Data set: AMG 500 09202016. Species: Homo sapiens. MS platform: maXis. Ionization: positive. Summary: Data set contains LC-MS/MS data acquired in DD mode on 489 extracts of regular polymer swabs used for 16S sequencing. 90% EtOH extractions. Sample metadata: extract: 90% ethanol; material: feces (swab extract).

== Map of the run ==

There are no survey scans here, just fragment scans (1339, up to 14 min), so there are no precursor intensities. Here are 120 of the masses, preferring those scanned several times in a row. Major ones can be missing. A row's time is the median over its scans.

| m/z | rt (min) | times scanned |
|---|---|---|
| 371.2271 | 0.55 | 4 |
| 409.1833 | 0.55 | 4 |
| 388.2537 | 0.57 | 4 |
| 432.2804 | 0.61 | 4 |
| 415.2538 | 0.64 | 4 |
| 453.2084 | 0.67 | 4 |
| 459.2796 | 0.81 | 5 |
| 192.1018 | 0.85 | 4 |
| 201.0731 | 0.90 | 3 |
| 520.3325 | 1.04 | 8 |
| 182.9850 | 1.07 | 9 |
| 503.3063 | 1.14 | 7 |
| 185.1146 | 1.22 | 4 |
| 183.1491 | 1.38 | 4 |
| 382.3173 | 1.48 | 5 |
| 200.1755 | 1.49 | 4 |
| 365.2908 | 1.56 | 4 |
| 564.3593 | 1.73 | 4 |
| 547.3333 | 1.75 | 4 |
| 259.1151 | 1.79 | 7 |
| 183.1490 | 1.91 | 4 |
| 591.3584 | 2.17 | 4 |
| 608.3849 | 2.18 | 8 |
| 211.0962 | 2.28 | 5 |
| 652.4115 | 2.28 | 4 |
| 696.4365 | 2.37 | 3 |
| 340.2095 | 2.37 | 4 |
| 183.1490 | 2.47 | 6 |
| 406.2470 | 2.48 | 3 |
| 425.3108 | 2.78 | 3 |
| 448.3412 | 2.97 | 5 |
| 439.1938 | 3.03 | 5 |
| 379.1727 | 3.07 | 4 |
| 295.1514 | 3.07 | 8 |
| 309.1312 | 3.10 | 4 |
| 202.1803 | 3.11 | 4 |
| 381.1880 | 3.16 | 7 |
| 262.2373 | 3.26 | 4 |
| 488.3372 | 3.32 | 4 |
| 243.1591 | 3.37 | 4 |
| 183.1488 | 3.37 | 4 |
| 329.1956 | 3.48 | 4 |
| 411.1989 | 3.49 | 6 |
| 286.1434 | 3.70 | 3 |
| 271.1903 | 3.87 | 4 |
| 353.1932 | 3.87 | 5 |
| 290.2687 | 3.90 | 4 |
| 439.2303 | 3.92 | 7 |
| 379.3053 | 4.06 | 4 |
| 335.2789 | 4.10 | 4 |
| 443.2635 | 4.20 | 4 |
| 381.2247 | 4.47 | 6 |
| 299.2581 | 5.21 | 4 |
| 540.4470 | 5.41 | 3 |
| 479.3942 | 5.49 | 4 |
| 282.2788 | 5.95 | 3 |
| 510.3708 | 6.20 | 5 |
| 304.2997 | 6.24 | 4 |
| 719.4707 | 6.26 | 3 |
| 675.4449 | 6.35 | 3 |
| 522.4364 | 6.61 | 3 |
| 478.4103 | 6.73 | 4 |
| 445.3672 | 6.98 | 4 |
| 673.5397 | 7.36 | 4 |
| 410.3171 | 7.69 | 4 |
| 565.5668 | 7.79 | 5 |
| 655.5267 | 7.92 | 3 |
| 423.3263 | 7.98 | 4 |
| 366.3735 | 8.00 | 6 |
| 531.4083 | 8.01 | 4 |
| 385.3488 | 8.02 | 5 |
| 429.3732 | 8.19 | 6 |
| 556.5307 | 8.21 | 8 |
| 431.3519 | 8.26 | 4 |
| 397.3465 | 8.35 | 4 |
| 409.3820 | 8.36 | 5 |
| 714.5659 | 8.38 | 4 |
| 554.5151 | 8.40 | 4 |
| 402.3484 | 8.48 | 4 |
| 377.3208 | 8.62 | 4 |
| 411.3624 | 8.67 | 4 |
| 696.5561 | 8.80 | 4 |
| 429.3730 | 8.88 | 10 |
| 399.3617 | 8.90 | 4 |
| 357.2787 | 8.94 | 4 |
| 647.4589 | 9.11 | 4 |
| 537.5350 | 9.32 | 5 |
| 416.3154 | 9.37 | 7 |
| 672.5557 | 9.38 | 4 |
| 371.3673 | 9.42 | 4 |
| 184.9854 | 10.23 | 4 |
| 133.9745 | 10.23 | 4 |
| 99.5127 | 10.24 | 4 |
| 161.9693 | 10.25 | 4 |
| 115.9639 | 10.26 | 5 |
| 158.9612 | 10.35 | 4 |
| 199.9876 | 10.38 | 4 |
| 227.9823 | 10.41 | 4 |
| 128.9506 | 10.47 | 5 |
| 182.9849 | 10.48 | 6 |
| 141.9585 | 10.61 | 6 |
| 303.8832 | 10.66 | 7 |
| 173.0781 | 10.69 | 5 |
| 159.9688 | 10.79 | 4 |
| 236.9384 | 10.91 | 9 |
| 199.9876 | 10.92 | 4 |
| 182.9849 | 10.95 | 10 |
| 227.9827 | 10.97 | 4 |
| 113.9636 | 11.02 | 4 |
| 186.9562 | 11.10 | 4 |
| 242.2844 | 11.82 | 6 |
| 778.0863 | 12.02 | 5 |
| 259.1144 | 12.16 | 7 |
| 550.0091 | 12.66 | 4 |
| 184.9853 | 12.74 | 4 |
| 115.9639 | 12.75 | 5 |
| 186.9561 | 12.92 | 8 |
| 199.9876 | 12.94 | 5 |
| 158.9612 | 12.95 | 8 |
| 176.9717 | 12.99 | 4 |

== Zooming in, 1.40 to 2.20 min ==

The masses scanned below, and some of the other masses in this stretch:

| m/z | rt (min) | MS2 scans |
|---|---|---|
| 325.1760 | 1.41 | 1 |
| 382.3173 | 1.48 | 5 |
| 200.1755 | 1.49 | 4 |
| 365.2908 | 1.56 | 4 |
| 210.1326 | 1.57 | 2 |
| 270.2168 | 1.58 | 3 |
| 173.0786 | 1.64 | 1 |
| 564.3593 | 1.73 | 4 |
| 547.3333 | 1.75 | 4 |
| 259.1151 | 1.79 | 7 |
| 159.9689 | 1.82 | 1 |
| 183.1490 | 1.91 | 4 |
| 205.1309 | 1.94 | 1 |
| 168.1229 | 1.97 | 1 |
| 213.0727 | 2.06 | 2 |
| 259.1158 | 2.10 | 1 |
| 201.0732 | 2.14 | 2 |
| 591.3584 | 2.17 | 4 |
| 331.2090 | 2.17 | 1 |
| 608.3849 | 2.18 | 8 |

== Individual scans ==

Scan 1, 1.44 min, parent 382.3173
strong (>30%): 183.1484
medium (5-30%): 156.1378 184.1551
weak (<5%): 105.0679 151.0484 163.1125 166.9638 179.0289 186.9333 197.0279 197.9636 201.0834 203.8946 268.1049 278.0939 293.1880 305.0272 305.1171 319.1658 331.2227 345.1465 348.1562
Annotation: By mass alone: 156.1378 C9H18NO+.

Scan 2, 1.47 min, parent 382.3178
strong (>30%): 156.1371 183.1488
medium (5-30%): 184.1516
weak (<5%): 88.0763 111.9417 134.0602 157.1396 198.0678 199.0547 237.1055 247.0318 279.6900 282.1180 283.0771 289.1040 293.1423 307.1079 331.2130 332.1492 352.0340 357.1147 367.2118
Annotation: No confident match or formula.

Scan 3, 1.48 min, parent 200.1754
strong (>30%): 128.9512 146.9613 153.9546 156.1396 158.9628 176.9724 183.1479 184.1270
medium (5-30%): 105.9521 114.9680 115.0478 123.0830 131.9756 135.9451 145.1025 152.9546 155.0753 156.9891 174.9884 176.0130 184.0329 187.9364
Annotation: Ion formula C10H22N3O+; adduct and structure open. A better scan would help confirm this. Some main peaks are unassigned, so the spectrum may be mixed.

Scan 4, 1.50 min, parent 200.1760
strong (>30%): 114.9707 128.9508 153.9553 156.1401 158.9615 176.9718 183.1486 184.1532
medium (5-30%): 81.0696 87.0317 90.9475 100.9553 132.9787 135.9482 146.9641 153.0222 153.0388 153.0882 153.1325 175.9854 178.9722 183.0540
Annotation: Ion formula C10H22N3O+; adduct and structure open. A better scan would help confirm this. Some main peaks are unassigned, so the spectrum may be mixed.

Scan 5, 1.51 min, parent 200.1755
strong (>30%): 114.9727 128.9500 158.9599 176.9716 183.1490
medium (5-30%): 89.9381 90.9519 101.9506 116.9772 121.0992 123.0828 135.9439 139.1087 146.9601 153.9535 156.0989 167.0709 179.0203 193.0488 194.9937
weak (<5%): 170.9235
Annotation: Tentative composition C10H22N3O+. Some main peaks are unassigned, so the spectrum may be mixed.

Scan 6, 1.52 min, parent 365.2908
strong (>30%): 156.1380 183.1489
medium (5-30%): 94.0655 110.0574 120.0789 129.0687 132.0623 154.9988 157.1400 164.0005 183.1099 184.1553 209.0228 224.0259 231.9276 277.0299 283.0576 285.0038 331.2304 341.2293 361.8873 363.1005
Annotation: Ion formula C20H37N4O2+; adduct and structure open. A better scan would help confirm this.
Peak formulas, by exact mass:
  94.0655 = C6H8N+
  129.0687 = C10H9+
  156.1380 = C9H18NO+
  183.1489 = C10H19N2O+

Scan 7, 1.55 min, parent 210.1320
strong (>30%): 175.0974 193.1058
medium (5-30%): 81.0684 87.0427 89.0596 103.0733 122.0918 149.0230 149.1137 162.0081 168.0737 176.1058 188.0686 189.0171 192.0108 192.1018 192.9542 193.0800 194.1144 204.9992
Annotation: Precursor loses NH3 to 193.1058. By mass alone: 89.0596 C4H9O2+. Possible markers: 89.0596 (polyethylene glycol unit).

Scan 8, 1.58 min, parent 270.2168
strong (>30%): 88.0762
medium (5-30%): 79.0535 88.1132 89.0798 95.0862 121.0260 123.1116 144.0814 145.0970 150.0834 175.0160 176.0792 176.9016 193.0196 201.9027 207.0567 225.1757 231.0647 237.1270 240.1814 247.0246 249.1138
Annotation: By mass alone: 145.0970 C6H13N2O2+, 79.0535 C6H7+.

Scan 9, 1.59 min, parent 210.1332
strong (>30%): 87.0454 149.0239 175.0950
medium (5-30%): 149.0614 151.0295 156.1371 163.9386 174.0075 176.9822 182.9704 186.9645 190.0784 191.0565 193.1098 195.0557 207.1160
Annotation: Ion formula C8H20NO5+; adduct and structure open. A better scan would help confirm this.

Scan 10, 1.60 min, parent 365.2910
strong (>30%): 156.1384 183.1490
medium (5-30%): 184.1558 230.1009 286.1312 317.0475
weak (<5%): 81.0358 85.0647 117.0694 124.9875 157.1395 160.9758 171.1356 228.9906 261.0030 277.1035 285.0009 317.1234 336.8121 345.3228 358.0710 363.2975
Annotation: Tentative composition C20H37N4O2+. Another ion of the same compound would help confirm this.
Peak formulas, by exact mass:
  156.1384 = C9H18NO+
  183.1490 = C10H19N2O+

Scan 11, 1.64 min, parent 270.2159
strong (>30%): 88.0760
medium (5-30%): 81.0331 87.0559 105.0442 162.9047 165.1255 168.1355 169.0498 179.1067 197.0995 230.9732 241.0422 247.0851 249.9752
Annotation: By mass alone: 88.0760 C4H10NO+, 81.0331 C5H5O+.

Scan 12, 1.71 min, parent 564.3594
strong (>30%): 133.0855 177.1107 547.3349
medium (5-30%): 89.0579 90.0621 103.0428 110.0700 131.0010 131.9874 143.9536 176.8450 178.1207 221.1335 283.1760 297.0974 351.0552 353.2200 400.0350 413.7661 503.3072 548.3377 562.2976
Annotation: Ion formula C24H54NO13+; adduct and structure open. A better scan would help confirm this.

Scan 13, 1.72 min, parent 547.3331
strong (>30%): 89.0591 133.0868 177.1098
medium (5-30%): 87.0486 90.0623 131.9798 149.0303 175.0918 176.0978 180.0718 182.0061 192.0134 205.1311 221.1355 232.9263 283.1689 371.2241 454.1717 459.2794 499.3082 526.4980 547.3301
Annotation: Tentative composition C24H51O13+.

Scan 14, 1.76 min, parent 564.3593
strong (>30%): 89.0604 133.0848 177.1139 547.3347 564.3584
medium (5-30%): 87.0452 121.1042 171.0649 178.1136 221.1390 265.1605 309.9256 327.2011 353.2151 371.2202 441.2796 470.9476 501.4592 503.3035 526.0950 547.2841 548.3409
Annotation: Ion formula C24H54NO13+; adduct and structure open. A better scan would help confirm this.
Peak formulas, by exact mass:
  89.0604 = C4H9O2+
  133.0848 = C6H13O3+
  171.0649 = C8H11O4+
  177.1139 = C11H15NO+•
  327.2011 = C14H31O8+
  503.3035 = C22H47O12+ (loss of C2H7NO)
  564.3584 = precursor

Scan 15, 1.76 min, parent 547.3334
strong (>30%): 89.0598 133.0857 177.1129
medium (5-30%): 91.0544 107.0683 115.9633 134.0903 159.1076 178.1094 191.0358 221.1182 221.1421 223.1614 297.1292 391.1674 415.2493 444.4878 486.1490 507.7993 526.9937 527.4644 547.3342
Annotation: Likely dodecaethylene glycol, OCCOCCOCCOCCOCCOCCOCCOCCOCCOCCOCCOCCO (C24H50O13, [M+H]+). Likely class: Organooxygen compounds.
Ranked candidates for C24H50O13 [M+H]+:
  dodecaethylene glycol, OCCOCCOCCOCCOCCOCCOCCOCCOCCOCCOCCOCCO 0.82
  other 0.18
Peak formulas, by exact mass:
  89.0598 = C4H9O2+
  91.0544 = C7H7+
  133.0857 = C6H13O3+
  547.3342 = precursor

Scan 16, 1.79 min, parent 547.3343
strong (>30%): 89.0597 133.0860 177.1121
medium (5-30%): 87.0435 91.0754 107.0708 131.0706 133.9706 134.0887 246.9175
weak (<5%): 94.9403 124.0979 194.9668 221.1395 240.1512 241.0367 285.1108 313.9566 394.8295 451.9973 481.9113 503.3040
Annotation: Likely dodecaethylene glycol, OCCOCCOCCOCCOCCOCCOCCOCCOCCOCCOCCOCCO (C24H50O13, [M+H]+). Likely class: Organooxygen compounds.
Ranked candidates for C24H50O13 [M+H]+:
  dodecaethylene glycol, OCCOCCOCCOCCOCCOCCOCCOCCOCCOCCOCCOCCO 0.78
  other 0.22
Peak formulas, by exact mass:
  87.0435 = C4H7O2+
  89.0597 = C4H9O2+
  91.0754 = C4H11O2+
  107.0708 = C4H11O3+
  131.0706 = C6H11O3+
  133.0860 = C6H13O3+
  177.1121 = C8H17O4+
  285.1108 = C17H17O4+
  503.3040 = C22H47O12+ (loss of C2H4O)

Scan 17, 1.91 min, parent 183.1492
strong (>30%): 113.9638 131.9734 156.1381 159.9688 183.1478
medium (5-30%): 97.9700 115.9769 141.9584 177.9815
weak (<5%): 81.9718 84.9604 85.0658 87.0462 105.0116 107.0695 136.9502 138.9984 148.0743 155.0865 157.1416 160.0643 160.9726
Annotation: C10H19N2O+; most likely C10H18N2O as [M+H]+. No structure assigned. Some main peaks are unassigned, so the spectrum may be mixed.

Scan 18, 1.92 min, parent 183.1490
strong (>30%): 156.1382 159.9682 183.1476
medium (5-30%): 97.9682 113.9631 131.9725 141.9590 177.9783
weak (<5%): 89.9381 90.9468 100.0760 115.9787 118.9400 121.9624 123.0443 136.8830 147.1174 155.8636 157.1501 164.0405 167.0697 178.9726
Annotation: C10H19N2O+; most likely C10H18N2O as [M+H]+. No structure assigned.

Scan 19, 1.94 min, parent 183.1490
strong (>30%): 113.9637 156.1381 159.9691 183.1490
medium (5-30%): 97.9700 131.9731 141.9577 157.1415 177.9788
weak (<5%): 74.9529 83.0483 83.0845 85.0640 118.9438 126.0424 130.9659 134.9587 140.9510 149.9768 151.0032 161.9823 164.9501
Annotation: C10H19N2O+; most likely C10H18N2O as [M+H]+. No structure assigned. Some main peaks are unassigned, so the spectrum may be mixed.

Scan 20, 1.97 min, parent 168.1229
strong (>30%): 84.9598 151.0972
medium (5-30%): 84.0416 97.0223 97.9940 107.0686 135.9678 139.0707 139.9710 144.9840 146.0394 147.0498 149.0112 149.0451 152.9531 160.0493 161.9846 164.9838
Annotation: Tentative composition C6H18NO4+. Another ion of the same compound would help confirm this. Some main peaks are unassigned, so the spectrum may be mixed.

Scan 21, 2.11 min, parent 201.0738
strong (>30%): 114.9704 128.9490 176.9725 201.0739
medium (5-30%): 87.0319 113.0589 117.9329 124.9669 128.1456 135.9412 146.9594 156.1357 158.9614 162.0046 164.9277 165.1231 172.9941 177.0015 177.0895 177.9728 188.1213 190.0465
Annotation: Unassigned.

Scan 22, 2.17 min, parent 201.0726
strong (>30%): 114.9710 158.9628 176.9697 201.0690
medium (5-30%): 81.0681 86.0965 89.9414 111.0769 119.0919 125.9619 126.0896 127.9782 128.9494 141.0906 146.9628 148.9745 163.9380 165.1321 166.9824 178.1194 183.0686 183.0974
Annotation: Unknown.

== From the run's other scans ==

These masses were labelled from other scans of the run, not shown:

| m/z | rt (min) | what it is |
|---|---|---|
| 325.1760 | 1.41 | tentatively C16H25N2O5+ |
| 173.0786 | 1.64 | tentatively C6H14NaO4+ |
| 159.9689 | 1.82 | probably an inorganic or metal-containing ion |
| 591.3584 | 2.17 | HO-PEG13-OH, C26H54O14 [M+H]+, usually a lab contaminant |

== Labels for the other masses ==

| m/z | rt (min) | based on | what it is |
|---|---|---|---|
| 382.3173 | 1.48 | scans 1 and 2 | unassigned |
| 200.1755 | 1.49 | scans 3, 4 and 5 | probably C10H22N3O+ (the spectrum may be mixed) |
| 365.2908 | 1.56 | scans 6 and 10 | probably C20H37N4O2+ |
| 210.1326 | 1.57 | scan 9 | probably C8H20NO5+ |
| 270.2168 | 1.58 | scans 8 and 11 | unassigned |
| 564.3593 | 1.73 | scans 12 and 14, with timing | probably [M+NH4]+ of the molecule that gives 547.3333 (likely dodecaethylene glycol), usually a lab contaminant |
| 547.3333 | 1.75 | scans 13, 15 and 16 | likely dodecaethylene glycol, C24H50O13 [M+H]+, usually a lab contaminant |
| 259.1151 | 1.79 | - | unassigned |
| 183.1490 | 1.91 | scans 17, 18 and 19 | probably C10H18N2O [M+H]+ (the spectrum may be mixed) |
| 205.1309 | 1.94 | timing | probably [M+Na]+ of the molecule that gives 183.1490 (C10H18N2O) |
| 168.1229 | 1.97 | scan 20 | tentatively C6H18NO4+ (the spectrum may be mixed) |
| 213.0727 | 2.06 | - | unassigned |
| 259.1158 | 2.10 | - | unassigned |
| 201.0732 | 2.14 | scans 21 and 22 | unassigned |
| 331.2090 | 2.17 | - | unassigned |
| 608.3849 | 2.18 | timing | probably [M+NH4]+ of the molecule that gives 591.3584 (HO-PEG13-OH), usually a lab contaminant |

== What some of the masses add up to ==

- At 1.75 min, 2 masses probably come from one molecule, likely dodecaethylene glycol (C24H50O13), usually a lab contaminant: 547.3333 [M+H]+ and 564.3593 [M+NH4]+.
- At 1.91 min, 2 masses probably come from one molecule, C10H18N2O: 183.1490 [M+H]+ and 205.1309 [M+Na]+.
- At 2.17 min, 2 masses probably come from one molecule, HO-PEG13-OH (C26H54O14), usually a lab contaminant: 591.3584 [M+H]+ and 608.3849 [M+NH4]+.